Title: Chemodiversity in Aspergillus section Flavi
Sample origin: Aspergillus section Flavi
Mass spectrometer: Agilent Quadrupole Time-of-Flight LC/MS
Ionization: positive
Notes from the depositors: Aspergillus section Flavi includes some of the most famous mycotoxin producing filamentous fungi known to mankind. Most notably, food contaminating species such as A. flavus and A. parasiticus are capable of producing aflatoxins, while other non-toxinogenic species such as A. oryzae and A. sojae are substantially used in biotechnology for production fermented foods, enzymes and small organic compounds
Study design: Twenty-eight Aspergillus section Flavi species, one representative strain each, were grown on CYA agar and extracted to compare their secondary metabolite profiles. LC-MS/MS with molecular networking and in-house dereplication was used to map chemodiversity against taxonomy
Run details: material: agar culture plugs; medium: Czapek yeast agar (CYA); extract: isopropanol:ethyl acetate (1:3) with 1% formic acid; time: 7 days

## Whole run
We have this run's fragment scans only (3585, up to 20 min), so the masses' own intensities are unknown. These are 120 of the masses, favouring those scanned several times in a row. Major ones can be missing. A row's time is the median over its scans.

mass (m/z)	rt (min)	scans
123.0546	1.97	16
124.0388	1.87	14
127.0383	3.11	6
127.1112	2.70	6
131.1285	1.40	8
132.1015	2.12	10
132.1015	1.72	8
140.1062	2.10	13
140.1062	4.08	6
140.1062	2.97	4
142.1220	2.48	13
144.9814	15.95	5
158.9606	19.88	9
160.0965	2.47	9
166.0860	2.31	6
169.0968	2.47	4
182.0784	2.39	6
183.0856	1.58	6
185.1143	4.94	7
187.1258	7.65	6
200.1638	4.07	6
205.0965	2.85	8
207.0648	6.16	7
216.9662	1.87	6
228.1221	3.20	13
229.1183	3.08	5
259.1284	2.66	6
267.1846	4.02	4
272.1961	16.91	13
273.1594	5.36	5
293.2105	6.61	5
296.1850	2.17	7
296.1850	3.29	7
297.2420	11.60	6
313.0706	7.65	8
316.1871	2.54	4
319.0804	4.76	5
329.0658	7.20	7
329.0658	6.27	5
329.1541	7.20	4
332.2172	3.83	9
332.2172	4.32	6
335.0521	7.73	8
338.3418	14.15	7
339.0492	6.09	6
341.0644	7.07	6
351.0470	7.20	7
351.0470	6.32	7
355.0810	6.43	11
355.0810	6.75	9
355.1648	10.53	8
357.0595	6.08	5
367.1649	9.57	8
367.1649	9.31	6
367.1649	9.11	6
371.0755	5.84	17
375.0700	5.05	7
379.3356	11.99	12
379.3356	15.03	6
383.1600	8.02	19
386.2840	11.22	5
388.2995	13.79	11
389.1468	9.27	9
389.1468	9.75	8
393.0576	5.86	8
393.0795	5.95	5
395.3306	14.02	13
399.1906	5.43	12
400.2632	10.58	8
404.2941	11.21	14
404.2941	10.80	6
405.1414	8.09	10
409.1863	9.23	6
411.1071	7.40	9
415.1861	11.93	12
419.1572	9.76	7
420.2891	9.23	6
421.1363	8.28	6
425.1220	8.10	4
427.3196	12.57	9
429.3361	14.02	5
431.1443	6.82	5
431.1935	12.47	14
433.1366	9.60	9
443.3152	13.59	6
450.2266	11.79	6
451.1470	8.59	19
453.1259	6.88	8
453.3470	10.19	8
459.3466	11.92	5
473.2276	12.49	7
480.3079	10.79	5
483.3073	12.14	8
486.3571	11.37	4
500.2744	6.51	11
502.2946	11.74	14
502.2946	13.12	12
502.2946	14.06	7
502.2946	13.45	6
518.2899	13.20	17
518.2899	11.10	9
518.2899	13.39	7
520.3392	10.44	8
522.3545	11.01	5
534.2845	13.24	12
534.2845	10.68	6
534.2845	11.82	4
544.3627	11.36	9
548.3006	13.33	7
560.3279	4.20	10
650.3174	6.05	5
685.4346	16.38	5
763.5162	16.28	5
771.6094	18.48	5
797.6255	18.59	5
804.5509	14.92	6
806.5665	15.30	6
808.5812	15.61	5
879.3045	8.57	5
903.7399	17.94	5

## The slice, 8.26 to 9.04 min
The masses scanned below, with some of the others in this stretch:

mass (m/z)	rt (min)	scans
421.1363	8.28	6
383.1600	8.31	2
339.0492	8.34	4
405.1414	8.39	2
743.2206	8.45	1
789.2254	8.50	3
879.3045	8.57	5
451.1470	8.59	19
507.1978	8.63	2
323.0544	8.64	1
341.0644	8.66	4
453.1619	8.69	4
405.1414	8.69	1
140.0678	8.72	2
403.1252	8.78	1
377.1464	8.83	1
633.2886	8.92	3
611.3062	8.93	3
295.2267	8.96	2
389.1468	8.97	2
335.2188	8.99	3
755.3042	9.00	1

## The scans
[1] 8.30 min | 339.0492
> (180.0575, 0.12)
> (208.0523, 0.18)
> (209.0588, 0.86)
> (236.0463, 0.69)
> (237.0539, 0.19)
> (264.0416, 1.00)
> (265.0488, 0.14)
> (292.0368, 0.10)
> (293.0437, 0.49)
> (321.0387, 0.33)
Likely formula C18H10O7 ([M+H]+, ion C18H11O7+).
Peak formulas, by exact mass: 180.0575 = C13H8O+• | 208.0523 = C14H8O2+• | 209.0588 = C14H9O2+ | 236.0463 = C15H8O3+• | 237.0539 = C15H9O3+ | 265.0488 = C16H9O4+ | 293.0437 = C17H9O5+

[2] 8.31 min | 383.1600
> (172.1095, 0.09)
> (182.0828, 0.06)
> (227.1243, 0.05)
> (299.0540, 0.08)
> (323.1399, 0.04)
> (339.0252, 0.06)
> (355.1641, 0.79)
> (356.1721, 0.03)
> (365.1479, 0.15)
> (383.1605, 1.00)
Likely formula C21H22N2O5 ([M+H]+, ion C21H23N2O5+). This scan alone may not settle the call.
Chance of each structure for C21H22N2O5 [M+H]+: 3-hydroxysperadine A, CC(O)=C1C(=O)C2C3C(Cc4cccc5c4C3(O)C(=O)N5C)C(C)(C)N2C1=O (29%) | not listed (71%)
Peak formulas, by exact mass: 323.1399 = C19H19N2O3+ | 355.1641 = C20H23N2O4+ | 365.1479 = C21H21N2O4+ | 383.1605 = precursor

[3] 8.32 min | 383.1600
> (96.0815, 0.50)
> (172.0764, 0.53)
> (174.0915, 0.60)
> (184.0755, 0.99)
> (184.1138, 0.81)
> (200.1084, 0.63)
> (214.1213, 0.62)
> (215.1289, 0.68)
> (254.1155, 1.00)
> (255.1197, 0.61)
Small ions: 96.0815 C6H10N+. No formula scored well. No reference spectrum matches.

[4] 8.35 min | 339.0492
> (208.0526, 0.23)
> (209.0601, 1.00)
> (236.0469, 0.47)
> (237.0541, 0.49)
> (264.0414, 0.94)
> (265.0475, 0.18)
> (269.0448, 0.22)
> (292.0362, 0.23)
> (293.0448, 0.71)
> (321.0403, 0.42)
Likely formula C18H10O7 ([M+H]+, ion C18H11O7+).
Peak formulas, by exact mass: 208.0526 = C14H8O2+• | 209.0601 = C14H9O2+ | 236.0469 = C15H8O3+• | 237.0541 = C15H9O3+ | 269.0448 = C15H9O5+ | 293.0448 = C17H9O5+

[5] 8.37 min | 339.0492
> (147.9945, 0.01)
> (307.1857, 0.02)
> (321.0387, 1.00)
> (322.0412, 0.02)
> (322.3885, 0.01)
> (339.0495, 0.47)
Likely formula C18H10O7 ([M+H]+, ion C18H11O7+). This scan alone may not settle the call.

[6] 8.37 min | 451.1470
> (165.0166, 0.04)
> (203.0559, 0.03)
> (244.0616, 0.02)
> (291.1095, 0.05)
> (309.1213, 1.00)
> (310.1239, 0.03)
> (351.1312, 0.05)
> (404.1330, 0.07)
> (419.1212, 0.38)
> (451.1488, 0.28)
Ion formula probably C22H24N2NaO7+.
Peak formulas, by exact mass: 291.1095 = C16H16N2NaO2+ | 419.1212 = C21H20N2NaO6+ | 451.1488 = precursor

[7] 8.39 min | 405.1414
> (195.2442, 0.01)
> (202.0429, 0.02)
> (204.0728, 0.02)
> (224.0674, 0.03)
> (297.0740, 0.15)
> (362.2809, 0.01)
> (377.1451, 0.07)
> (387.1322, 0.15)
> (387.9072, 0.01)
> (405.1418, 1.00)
Appears at about the same time as scan 2, and the two masses fit one molecule, C21H22N2O5, as [M+H]+ there and [M+Na]+ here. That would make the ion C21H22N2NaO5+.
Peak formulas, by exact mass: 224.0674 = C12H11NNaO2+ | 377.1451 = C20H22N2NaO4+ | 387.1322 = C21H20N2NaO4+ | 405.1418 = precursor

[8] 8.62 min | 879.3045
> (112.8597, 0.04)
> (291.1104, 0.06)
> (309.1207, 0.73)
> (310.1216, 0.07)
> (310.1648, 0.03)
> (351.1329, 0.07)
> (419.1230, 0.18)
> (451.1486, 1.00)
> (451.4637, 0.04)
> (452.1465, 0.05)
Ion formula probably C44H48N4NaO14+.

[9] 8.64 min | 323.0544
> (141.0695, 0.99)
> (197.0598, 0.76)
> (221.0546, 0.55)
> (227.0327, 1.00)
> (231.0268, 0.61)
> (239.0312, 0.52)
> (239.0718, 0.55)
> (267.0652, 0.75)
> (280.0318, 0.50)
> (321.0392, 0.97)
Ion formula C18H11O6+; adduct and structure open.

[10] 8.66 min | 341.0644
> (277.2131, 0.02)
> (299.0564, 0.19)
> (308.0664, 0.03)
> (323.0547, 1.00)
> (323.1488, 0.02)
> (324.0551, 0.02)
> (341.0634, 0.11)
Likely formula C18H12O7 ([M+H]+, ion C18H13O7+).
Chance of each structure for C18H12O7 [M+H]+: Versicolorin B, O=C1c2cc(O)cc(O)c2C(=O)c2c1cc1c(c2O)C2CCOC2O1 (26%) | not listed (74%)
Peak formulas, by exact mass: 323.0547 = C18H11O6+ | 341.0634 = precursor

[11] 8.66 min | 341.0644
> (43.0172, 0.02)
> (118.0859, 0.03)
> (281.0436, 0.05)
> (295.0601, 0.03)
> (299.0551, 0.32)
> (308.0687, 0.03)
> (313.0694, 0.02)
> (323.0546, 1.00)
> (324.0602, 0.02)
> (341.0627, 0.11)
Likely formula C18H12O7 ([M+H]+, ion C18H13O7+).
Chance of each structure for C18H12O7 [M+H]+: Versicolorin B, O=C1c2cc(O)cc(O)c2C(=O)c2c1cc1c(c2O)C2CCOC2O1 (26%) | not listed (74%)
Peak formulas, by exact mass: 281.0436 = C16H9O5+ | 299.0551 = C16H11O6+ | 323.0546 = C18H11O6+ | 341.0627 = precursor

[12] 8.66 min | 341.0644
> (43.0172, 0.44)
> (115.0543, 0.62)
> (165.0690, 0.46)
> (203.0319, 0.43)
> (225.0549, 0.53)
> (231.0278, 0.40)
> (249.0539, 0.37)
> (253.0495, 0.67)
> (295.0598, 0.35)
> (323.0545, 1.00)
Ion formula C18H13O7+; adduct and structure open.
Peak formulas, by exact mass: 43.0172 = C2H3O+ | 115.0543 = C9H7+ | 165.0690 = C13H9+ | 203.0319 = C11H7O4+ | 225.0549 = C14H9O3+ | 231.0278 = C12H7O5+ | 249.0539 = C16H9O3+ | 253.0495 = C15H9O4+ | 295.0598 = C17H11O5+ | 323.0545 = C18H11O6+

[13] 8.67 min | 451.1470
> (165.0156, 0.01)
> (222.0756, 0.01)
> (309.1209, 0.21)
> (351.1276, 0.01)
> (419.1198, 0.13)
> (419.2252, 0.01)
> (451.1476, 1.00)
Ion formula probably C22H24N2NaO7+.
Peak formulas, by exact mass: 165.0156 = C6H6NaO4+ | 222.0756 = C11H12NO4+ | 419.1198 = C21H20N2NaO6+ | 451.1476 = precursor

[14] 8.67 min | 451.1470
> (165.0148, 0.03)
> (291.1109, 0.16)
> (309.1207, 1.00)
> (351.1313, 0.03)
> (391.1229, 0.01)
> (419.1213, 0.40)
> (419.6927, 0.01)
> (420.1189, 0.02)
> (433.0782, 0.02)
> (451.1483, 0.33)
Ion formula probably C22H24N2NaO7+.
Peak formulas, by exact mass: 419.1213 = C21H20N2NaO6+ | 451.1483 = precursor

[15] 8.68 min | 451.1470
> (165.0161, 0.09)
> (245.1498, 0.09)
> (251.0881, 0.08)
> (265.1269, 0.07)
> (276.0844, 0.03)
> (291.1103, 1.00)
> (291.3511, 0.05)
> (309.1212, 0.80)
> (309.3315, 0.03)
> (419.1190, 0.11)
Likely formula C22H24N2O7 ([M+Na]+, ion C22H24N2NaO7+).
Peak formulas, by exact mass: 165.0161 = C6H6NaO4+ | 419.1190 = C21H20N2NaO6+

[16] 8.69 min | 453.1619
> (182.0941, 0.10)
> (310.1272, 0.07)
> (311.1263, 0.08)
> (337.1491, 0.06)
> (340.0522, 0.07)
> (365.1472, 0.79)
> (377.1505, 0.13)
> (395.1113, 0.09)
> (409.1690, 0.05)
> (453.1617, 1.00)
Ion formula probably C22H26N2NaO7+.
Peak formulas, by exact mass: 182.0941 = C11H13NNa+ | 377.1505 = C22H21N2O4+ | 395.1113 = C20H20NaO7+ | 453.1617 = precursor

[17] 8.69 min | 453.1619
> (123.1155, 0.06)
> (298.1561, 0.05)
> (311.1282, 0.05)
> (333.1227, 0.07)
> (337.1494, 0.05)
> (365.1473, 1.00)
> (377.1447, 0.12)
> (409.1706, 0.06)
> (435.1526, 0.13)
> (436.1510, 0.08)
Ion formula probably C22H26N2NaO7+.
Peak formulas, by exact mass: 123.1155 = C9H15+ | 298.1561 = C20H21NNa+ | 311.1282 = C19H19O4+ | 333.1227 = C20H17N2O3+ | 337.1494 = C18H22N2NaO3+ | 377.1447 = C20H22N2NaO4+ | 409.1706 = C21H26N2NaO5+ | 435.1526 = C22H24N2NaO6+

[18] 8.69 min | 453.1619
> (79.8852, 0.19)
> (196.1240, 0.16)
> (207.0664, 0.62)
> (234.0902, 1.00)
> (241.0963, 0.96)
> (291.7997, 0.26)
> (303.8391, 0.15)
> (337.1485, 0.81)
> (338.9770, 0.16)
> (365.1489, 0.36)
Ion formula probably C22H26N2NaO7+. This scan alone may not settle the call.
Peak formulas, by exact mass: 196.1240 = C15H16+• | 207.0664 = C14H9NO+• | 234.0902 = C16H12NO+ | 241.0963 = C14H13N2O2+ | 365.1489 = C21H21N2O4+

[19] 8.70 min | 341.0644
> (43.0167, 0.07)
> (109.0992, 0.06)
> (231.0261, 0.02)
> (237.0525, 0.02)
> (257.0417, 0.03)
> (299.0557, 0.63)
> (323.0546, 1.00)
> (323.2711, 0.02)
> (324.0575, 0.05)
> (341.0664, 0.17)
Likely formula C18H12O7 ([M+H]+, ion C18H13O7+).
Chance of each structure for C18H12O7 [M+H]+: Versicolorin B, O=C1c2cc(O)cc(O)c2C(=O)c2c1cc1c(c2O)C2CCOC2O1 (26%) | not listed (74%)
Peak formulas, by exact mass: 43.0167 = C2H3O+ | 299.0557 = C16H11O6+ | 323.0546 = C18H11O6+ | 341.0664 = precursor

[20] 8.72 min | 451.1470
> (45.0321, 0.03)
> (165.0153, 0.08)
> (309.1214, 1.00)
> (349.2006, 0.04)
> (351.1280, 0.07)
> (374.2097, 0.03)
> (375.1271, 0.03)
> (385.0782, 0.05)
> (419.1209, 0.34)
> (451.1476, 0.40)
Ion formula probably C22H24N2NaO7+.
Peak formulas, by exact mass: 165.0153 = C6H6NaO4+ | 419.1209 = C21H20N2NaO6+ | 451.1476 = precursor

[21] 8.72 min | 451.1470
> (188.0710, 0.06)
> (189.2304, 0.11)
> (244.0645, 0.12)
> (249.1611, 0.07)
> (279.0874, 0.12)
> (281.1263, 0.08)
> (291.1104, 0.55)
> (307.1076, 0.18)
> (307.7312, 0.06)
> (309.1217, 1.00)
Likely formula C22H24N2O7 ([M+Na]+, ion C22H24N2NaO7+).
Peak formulas, by exact mass: 188.0710 = C11H10NO2+

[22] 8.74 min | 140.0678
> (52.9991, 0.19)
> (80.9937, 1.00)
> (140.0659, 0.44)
Ion formula probably C5H11NNaO2+. This scan alone may not settle the call.
Peak formulas, by exact mass: 52.9991 = CH2NaO+ | 80.9937 = C2H2NaO2+

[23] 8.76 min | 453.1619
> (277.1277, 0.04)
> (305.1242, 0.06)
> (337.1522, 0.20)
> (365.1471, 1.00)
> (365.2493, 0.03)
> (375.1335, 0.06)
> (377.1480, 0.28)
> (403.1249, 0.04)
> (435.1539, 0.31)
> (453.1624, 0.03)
Ion formula probably C22H26N2NaO7+.
Peak formulas, by exact mass: 305.1242 = C17H18N2NaO2+ | 375.1335 = C22H19N2O4+ | 435.1539 = C22H24N2NaO6+ | 453.1624 = precursor

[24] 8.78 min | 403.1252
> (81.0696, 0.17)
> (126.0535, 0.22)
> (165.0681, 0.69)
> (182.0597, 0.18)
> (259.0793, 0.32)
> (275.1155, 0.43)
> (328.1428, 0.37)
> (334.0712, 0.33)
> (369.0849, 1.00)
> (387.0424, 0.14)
Candidate ion formulas, none certain: C21H20N2NaO5+, score 0.65. The first would be C21H20N2O5 as [M+Na]+. If C21H20N2NaO5+: assigned ions: 334.0712 C19H12NO5+, 182.0597 C12H8NO+, 126.0535 C6H8NO2+, 81.0696 C6H9+. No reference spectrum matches.

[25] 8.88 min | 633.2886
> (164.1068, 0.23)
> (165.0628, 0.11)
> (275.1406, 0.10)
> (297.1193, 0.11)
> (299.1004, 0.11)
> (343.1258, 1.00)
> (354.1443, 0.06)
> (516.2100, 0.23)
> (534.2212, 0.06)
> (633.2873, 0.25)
Likely formula C32H42N4O8 ([M+Na]+, ion C32H42N4NaO8+). Another ion of the same compound would help confirm this.
Peak formulas, by exact mass: 164.1068 = C10H14NO+ | 165.0628 = C6H10N2NaO2+ | 633.2873 = precursor

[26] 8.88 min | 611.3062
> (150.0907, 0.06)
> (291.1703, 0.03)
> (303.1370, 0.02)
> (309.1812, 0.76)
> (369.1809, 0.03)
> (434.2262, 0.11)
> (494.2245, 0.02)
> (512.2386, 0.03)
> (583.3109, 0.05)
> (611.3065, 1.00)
Comes out with scan 25, and the two masses fit one molecule, C32H42N4O8, as [M+Na]+ there and [M+H]+ here. The ion is then C32H43N4O8+.
Peak formulas, by exact mass: 150.0907 = C9H12NO+ | 309.1812 = C16H25N2O4+ | 369.1809 = C21H25N2O4+ | 434.2262 = C22H32N3O6+ | 512.2386 = C27H34N3O7+ | 583.3109 = C31H43N4O7+ | 611.3065 = precursor

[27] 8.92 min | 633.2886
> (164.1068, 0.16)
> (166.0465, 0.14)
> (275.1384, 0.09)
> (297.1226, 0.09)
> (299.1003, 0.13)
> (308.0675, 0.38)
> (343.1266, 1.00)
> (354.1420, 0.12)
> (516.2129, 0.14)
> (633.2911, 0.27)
Likely formula C32H42N4O8 ([M+Na]+, ion C32H42N4NaO8+). Another ion of the same compound would help confirm this.
Peak formulas, by exact mass: 164.1068 = C10H14NO+ | 516.2129 = C29H30N3O6+ | 633.2911 = precursor

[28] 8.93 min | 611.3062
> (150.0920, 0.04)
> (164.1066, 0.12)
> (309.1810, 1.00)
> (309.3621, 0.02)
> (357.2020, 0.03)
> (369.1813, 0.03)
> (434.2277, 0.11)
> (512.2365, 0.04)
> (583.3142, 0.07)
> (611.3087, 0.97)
Elutes with scan 25, and together they fit one molecule, C32H42N4O8, as [M+Na]+ there and [M+H]+ here. That would make the ion C32H43N4O8+.
Peak formulas, by exact mass: 164.1066 = C10H14NO+ | 309.1810 = C16H25N2O4+ | 434.2277 = C22H32N3O6+ | 583.3142 = C31H43N4O7+ | 611.3087 = precursor

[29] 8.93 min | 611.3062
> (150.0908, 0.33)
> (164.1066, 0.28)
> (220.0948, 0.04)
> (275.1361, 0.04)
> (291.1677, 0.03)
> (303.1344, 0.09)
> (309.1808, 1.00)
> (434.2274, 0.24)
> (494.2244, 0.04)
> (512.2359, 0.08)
Comes out with scan 25, and the two masses fit one molecule, C32H42N4O8, as [M+Na]+ there and [M+H]+ here. The ion is then C32H43N4O8+.
Peak formulas, by exact mass: 150.0908 = C9H12NO+ | 164.1066 = C10H14NO+ | 303.1344 = C16H19N2O4+ | 309.1808 = C16H25N2O4+ | 434.2274 = C22H32N3O6+ | 512.2359 = C27H34N3O7+

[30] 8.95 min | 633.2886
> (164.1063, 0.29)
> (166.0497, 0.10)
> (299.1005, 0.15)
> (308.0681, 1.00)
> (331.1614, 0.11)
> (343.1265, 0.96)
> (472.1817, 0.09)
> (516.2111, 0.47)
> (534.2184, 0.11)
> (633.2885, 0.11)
Likely formula C32H42N4O8 ([M+Na]+, ion C32H42N4NaO8+). Another ion of the same compound would help confirm this.
Peak formulas, by exact mass: 164.1063 = C10H14NO+ | 166.0497 = C8H8NO3+ | 472.1817 = C25H27N3NaO5+ | 633.2885 = precursor

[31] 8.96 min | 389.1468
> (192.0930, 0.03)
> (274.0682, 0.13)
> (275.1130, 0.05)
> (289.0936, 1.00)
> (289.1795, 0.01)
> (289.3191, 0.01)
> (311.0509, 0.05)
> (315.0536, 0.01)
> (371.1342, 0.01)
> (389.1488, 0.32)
Likely formula C21H22N2O4 ([M+Na]+, ion C21H22N2NaO4+). Another ion of the same compound would help confirm this.
Peak formulas, by exact mass: 275.1130 = C16H16N2NaO+ | 289.0936 = C16H14N2NaO2+ | 389.1488 = precursor

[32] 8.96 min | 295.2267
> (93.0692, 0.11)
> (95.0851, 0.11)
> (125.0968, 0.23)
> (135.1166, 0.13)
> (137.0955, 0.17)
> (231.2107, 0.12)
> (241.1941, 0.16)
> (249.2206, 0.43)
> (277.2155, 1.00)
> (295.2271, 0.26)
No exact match. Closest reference: 6-Oxocativic acid, CC1=CC(=O)C2C(C)(C)CCCC2(C)C1CCC(C)CC(=O)O ([M+H]+ 321.2424), shifted by -26.0157 (-C2H2). (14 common, 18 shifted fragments) So [M+H]+ of C18H30O3. Treat the relationship as a lead only.
Peak formulas, by exact mass: 93.0692 = C7H9+ | 95.0851 = C7H11+ | 125.0968 = C8H13O+ | 135.1166 = C10H15+ | 137.0955 = C9H13O+ | 231.2107 = C17H27+ | 249.2206 = C17H29O+ | 277.2155 = C18H29O2+ | 295.2271 = precursor

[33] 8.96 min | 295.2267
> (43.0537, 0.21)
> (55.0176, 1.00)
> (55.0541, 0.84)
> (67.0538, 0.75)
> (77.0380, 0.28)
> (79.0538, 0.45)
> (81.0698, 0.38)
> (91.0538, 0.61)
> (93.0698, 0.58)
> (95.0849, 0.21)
Ion formula C18H31O3+; adduct and structure open.
Peak formulas, by exact mass: 43.0537 = C3H7+ | 55.0176 = C3H3O+ | 55.0541 = C4H7+ | 67.0538 = C5H7+ | 77.0380 = C6H5+ | 79.0538 = C6H7+ | 81.0698 = C6H9+ | 91.0538 = C7H7+ | 93.0698 = C7H9+ | 95.0849 = C7H11+

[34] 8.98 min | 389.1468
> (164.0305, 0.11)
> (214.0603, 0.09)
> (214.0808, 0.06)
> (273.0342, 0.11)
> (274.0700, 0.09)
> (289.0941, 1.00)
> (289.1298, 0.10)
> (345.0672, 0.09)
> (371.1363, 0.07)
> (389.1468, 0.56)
Ion formula C21H22N2NaO4+; adduct and structure open. Another ion of the same compound would help confirm this.
Peak formulas, by exact mass: 164.0305 = C6H7NNaO3+ | 289.0941 = C16H14N2NaO2+ | 289.1298 = C17H18N2NaO+ | 371.1363 = C21H20N2NaO3+ | 389.1468 = precursor

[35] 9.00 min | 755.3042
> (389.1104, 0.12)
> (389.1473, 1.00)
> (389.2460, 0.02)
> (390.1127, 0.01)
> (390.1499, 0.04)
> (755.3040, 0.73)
Comes out with scan 31, and together they fit one molecule, C21H22N2O4, as [M+Na]+ there and [2M+Na]+ here. That would make the ion C42H44N4NaO8+.

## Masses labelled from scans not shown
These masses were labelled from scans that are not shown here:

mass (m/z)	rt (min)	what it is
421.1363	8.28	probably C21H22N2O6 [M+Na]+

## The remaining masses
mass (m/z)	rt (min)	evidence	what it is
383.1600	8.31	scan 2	probably C21H22N2O5 [M+H]+
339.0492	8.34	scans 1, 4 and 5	probably C18H10O7 [M+H]+
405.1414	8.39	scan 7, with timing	probably [M+Na]+ of the molecule that gives 383.1600 (C21H22N2O5)
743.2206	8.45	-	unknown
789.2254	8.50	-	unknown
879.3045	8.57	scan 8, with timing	probably [2M+Na]+ of the molecule that gives 451.1470 (C22H24N2O7)
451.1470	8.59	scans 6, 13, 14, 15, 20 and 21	probably C22H24N2O7 [M+Na]+
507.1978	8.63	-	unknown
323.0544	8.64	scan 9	probably C18H11O6+
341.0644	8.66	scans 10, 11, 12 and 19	probably C18H12O7 [M+H]+
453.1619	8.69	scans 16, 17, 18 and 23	tentatively C22H26N2NaO7+
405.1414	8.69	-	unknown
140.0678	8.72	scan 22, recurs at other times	tentatively C5H11NNaO2+ (perhaps background, or a peak's tail)
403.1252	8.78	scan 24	unknown
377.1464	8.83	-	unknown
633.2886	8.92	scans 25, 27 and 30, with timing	probably [M+Na]+ of the molecule that gives 611.3062 (C32H42N4O8)
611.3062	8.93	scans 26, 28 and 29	probably C32H42N4O8 [M+H]+
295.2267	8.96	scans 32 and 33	probably C18H30O3 [M+H]+
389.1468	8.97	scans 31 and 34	probably C21H22N2O4 [M+Na]+
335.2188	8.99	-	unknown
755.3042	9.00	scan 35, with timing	probably [2M+Na]+ of the molecule that gives 389.1468 (C21H22N2O4)

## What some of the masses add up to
- At 8.31 min, 2 masses probably come from one molecule, C21H22N2O5: 383.1600 [M+H]+ and 405.1414 [M+Na]+.
- At 8.59 min, 2 masses probably come from one molecule, C22H24N2O7: 451.1470 [M+Na]+ and 879.3045 [2M+Na]+.
- At 8.93 min, 2 masses probably come from one molecule, C32H42N4O8: 611.3062 [M+H]+ and 633.2886 [M+Na]+.
- At 8.97 min, 2 masses probably come from one molecule, C21H22N2O4: 389.1468 [M+Na]+ and 755.3042 [2M+Na]+.